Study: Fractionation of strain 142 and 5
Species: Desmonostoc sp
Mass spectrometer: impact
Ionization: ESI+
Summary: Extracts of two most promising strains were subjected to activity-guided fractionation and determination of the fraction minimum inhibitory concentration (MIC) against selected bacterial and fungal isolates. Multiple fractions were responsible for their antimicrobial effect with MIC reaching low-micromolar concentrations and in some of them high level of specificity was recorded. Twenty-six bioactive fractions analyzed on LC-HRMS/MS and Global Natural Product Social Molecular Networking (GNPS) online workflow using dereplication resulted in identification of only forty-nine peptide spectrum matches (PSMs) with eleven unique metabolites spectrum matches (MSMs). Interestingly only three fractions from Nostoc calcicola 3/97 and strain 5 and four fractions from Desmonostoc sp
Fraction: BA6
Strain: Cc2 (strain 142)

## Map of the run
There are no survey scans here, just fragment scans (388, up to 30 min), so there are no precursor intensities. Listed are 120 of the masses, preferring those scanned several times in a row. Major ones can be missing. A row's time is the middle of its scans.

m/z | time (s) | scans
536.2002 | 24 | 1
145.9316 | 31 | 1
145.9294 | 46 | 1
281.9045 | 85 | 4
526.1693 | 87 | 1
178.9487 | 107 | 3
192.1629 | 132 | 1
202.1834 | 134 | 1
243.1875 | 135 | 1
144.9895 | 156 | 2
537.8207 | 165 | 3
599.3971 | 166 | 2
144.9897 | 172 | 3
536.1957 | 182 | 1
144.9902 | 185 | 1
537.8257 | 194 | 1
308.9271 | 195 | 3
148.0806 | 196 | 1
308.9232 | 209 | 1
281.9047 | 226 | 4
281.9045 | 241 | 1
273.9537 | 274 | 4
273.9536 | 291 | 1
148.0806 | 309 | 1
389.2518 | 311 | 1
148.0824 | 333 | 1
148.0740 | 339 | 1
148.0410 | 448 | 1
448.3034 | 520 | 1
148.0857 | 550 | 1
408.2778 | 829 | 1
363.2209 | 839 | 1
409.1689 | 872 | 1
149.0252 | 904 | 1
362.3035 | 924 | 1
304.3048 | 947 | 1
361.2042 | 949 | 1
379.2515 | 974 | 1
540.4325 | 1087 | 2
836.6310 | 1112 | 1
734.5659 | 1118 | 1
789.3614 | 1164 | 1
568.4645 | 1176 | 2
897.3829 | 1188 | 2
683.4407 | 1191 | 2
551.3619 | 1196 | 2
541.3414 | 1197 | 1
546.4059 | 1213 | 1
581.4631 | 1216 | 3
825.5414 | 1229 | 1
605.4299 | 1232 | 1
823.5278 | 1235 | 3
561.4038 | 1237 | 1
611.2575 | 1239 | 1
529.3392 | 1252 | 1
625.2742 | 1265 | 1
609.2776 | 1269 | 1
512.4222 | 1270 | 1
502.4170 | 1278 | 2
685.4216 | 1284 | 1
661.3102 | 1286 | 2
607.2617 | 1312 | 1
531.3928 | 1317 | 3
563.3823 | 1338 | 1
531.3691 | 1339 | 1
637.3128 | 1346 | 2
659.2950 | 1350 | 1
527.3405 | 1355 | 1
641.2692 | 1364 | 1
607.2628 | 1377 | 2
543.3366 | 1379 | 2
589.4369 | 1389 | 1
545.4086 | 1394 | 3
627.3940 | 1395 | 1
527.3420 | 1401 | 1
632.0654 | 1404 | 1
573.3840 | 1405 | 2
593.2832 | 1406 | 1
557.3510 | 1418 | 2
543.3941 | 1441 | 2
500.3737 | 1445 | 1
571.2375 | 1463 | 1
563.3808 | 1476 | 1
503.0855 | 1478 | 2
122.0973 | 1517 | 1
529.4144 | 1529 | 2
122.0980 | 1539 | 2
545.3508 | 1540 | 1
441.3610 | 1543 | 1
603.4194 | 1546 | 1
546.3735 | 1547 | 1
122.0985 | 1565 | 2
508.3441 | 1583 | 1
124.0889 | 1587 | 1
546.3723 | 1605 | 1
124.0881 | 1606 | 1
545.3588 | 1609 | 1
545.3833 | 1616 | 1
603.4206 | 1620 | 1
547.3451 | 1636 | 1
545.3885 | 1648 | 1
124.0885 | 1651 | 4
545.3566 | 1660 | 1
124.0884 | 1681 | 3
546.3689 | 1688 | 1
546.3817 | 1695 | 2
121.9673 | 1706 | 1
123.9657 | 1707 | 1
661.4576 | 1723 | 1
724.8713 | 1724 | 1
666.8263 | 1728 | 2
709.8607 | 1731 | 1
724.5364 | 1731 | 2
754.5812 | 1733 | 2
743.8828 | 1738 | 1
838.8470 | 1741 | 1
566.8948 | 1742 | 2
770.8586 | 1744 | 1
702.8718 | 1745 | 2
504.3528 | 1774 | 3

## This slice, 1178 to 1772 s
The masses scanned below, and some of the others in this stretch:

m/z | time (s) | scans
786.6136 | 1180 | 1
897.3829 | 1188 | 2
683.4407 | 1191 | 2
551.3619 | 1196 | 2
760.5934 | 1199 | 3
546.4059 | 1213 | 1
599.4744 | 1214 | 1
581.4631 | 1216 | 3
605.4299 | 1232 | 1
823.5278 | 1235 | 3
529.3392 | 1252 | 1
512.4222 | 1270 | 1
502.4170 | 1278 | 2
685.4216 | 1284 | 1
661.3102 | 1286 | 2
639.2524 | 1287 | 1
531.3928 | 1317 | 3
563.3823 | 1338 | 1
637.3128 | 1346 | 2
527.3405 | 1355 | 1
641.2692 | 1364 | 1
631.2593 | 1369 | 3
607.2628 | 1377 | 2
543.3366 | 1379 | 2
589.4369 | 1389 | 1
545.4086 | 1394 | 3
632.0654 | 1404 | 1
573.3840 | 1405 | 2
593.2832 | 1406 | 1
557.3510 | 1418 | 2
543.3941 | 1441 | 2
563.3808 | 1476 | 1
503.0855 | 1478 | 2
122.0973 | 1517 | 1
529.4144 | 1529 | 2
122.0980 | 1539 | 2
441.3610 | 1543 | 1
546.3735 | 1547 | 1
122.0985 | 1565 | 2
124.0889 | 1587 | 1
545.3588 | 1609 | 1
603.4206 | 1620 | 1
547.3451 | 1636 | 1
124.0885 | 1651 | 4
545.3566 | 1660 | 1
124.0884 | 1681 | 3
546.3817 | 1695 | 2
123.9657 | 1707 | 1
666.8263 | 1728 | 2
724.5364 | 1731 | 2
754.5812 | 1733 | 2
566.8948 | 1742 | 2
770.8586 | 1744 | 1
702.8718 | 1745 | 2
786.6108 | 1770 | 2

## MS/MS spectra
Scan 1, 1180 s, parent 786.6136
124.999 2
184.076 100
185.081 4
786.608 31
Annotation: Ion formula probably C44H85NO8P+. Estimated probability 0.54.

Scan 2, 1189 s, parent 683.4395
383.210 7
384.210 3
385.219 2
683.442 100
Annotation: Likely formula C35H64O11 ([M+Na]+, ion C35H64NaO11+). This ion alone may not settle the call. Estimated probability 0.71.
Assigned peaks: 385.219 C18H34NaO7+; 683.442 precursor

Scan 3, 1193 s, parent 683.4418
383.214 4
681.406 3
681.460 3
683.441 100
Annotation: Ion formula probably C35H64NaO11+. This ion alone may not settle the call.

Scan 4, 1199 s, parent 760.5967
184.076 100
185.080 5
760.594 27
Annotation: A weak lead: PC 34:1, C42H82NO8P, [M+H]+. Estimated probability 0.54.

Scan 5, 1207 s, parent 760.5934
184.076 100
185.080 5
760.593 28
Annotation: Likely formula C42H82NO8P ([M+H]+, ion C42H83NO8P+). Estimated probability 0.86.

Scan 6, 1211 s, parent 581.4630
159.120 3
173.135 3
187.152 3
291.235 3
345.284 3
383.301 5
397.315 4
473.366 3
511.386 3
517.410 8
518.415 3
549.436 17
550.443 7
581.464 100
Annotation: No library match. Formula candidates: C38H61O4+, score 0.40. Mass differences fit CH4O to 549.436.

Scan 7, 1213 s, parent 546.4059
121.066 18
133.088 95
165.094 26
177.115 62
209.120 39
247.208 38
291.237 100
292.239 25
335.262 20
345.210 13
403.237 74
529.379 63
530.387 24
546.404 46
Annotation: Likely formula C29H52O8 ([M+NH4]+, ion C29H56NO8+). Estimated probability 0.94.
Candidates for C29H52O8 [M+NH4]+, with the chance of each: CCCCCCC(C)(C)c1ccc(OCCOCCOCCOCCOCCOCCOCCO)cc1, p=31%; CCCCCCCCCc1ccc(OCCOCCOCCOCCOCCOCCOCCO)cc1, p=15%; CCC(C)CCC(CC)c1ccc(OCCOCCOCCOCCOCCOCCOCCO)cc1, p=5%; CC(C)CCCCCCc1ccc(OCCOCCOCCOCCOCCOCCOCCO)cc1, p=4%; none of these, p=45%
Assigned peaks: 121.066 C8H9O+; 165.094 C10H13O2+; 209.120 C12H17O3+; 247.208 C17H27O+; 291.237 C19H31O2+; 403.237 C20H35O8+ loss of C9H21N; 529.379 C29H53O8+ loss of NH3; 546.404 precursor

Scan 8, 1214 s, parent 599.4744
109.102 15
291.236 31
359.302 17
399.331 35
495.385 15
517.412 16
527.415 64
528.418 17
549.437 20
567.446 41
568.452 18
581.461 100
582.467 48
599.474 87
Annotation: Ion formula probably C38H63O5+. Estimated probability 0.69.
Assigned peaks: 109.102 C8H13+; 291.236 C19H31O2+; 399.331 C27H43O2+; 495.385 C33H51O3+ loss of C5H12O2; 517.412 C36H53O2+; 527.415 C34H55O4+ loss of C4H8O; 549.437 C37H57O3+; 567.446 C37H59O4+ loss of CH4O; 581.461 C38H61O4+ loss of H2O; 599.474 precursor

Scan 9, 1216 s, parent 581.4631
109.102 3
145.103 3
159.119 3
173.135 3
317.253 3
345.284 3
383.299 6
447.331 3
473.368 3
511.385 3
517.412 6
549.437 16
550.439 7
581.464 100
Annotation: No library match. Formula candidates: C38H61O4+, score 0.41. Mass differences fit CH4O to 549.437. Low-mass fragments fit 145.103 C11H13+.

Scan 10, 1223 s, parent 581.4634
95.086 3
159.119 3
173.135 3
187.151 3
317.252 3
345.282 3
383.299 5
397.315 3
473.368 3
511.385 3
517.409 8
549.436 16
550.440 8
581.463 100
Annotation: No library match. Formula candidates: C38H61O4+, score 0.23. Mass differences fit CH4O to 549.436.

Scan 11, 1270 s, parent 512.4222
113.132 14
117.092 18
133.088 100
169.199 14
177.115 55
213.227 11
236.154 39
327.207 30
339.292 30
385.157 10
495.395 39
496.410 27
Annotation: Ion formula probably C26H58NO8+. Estimated probability 0.89.
Assigned peaks: 113.132 C8H17+; 117.092 C6H13O2+; 133.088 C6H13O3+; 177.115 C8H17O4+; 236.154 C10H22NO5+; 327.207 C14H31O8+ loss of C12H27N; 495.395 C26H55O8+ loss of NH3

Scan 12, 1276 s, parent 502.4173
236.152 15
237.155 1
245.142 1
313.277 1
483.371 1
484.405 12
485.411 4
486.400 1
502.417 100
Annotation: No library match. Formula candidates: C28H56NO6+, score 0.72. The first would be C28H55NO6 as [M+H]+. If C28H56NO6+: peaks explained: 484.405 C28H54NO5+, 313.277 C19H37O3+, 245.142 C12H21O5+, 236.152 C10H22NO5+. Mass differences fit H2O to 484.405.

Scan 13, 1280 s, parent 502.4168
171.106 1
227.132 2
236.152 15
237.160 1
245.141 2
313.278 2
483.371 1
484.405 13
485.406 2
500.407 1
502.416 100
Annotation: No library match. Formula candidates: C28H56NO6+, score 0.77. The first would be C28H55NO6 as [M+H]+. If C28H56NO6+: fragment formulas: 484.405 C28H54NO5+, 313.278 C19H37O3+, 245.141 C12H21O5+, 236.152 C10H22NO5+. Mass differences fit H2O to 484.405.

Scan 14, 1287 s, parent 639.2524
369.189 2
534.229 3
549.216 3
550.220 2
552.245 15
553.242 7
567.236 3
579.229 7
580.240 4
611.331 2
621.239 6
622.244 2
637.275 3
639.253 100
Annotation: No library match. Formula candidates: C35H35N4O8+, score 0.10. Mass differences fit H2O to 621.239, C2H4O2 to 579.229.

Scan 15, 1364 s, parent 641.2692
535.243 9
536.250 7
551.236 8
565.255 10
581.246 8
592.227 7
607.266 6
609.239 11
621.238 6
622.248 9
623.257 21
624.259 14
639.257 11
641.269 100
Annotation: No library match. Formula: undetermined. Mass differences fit H2O to 623.257, CH4O to 609.239, C2H4O2 to 581.246.

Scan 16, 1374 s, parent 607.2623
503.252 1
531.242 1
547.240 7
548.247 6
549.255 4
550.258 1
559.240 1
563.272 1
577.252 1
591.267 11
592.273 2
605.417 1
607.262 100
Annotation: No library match. Formula: undetermined. Mass differences fit CH2O to 577.252, C2H4O2 to 547.240.

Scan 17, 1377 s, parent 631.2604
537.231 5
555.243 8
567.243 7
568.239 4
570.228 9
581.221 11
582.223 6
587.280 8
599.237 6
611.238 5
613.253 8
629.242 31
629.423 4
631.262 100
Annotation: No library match. Formula candidates: C37H35N4O6+, score 0.18. Mass differences fit H2O to 613.253, CH4O to 599.237, CH2O2 + H2O to 567.243.

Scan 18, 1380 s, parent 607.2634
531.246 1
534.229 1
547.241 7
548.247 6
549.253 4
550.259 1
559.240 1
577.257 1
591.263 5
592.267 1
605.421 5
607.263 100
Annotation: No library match. Formula: undetermined. Mass differences fit CH2O to 577.257, C2H4O2 to 547.241.

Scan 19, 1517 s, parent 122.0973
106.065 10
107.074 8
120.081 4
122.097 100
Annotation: [M+H]+ of C8H11N; a weak lead is N,N-Dimethylaniline, CN(C)c1ccccc1 or something close to it. Estimated probability 0.59.
Candidates for C8H11N [M+H]+, with the chance of each: N,N-Dimethylaniline, CN(C)c1ccccc1, p=38%; 2,4,6-Trimethylpyridine, Cc1cc(C)nc(C)c1, p=5%; none of these, p=57%
Assigned peaks: 106.065 C7H8N+ loss of CH4; 122.097 precursor

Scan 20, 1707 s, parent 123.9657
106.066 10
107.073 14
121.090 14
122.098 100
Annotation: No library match. Formula: undetermined.

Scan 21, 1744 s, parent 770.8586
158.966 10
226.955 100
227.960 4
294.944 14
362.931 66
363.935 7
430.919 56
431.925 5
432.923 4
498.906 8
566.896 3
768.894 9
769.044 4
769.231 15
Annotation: Probably not a sample metabolite as such: salt cluster ion, C11H7O18F6Na10+. Estimated probability 0.90.

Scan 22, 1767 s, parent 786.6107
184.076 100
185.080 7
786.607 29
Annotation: The ion is C44H85NO8P+. Estimated probability 0.99.

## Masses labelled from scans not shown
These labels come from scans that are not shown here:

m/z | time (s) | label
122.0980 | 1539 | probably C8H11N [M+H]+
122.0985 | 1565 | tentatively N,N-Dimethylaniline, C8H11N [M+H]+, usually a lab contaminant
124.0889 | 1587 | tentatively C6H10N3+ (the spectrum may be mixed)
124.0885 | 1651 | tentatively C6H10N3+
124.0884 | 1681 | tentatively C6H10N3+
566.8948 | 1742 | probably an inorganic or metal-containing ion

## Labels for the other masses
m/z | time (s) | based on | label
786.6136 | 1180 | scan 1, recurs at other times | tentatively C44H85NO8P+ (perhaps background, or a peak's tail)
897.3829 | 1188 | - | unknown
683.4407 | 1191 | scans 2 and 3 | probably C35H64O11 [M+Na]+
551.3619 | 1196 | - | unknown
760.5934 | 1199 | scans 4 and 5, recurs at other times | tentatively PC 34:1, C42H82NO8P [M+H]+ (perhaps background, or a peak's tail)
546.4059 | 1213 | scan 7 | probably C29H52O8 [M+NH4]+
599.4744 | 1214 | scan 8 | tentatively C38H63O5+
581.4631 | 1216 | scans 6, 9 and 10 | unknown
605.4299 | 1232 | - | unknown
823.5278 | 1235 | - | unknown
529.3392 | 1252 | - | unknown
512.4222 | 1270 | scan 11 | tentatively C26H58NO8+
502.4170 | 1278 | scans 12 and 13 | unknown
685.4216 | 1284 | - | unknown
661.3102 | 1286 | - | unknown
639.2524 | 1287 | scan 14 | unknown
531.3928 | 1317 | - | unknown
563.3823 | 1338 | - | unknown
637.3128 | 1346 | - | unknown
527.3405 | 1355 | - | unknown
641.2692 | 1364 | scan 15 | unknown
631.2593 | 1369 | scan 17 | unknown
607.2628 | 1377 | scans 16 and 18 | unknown
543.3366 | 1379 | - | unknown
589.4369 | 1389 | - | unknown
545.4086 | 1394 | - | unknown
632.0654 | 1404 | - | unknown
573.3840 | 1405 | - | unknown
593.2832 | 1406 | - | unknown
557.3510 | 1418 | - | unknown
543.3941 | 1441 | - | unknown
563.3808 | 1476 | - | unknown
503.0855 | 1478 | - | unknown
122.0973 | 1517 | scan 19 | tentatively N,N-Dimethylaniline or an isomer, C8H11N [M+H]+, usually a lab contaminant
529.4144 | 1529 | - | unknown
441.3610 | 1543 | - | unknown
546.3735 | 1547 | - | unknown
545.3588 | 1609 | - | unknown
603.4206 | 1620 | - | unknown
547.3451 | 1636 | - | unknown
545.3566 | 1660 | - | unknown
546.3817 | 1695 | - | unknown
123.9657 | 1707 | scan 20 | unknown
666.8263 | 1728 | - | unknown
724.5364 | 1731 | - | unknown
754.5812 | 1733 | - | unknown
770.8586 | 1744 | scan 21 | probably a salt cluster ion
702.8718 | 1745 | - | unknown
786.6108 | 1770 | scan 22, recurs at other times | C44H85NO8P+ (perhaps background, or a peak's tail)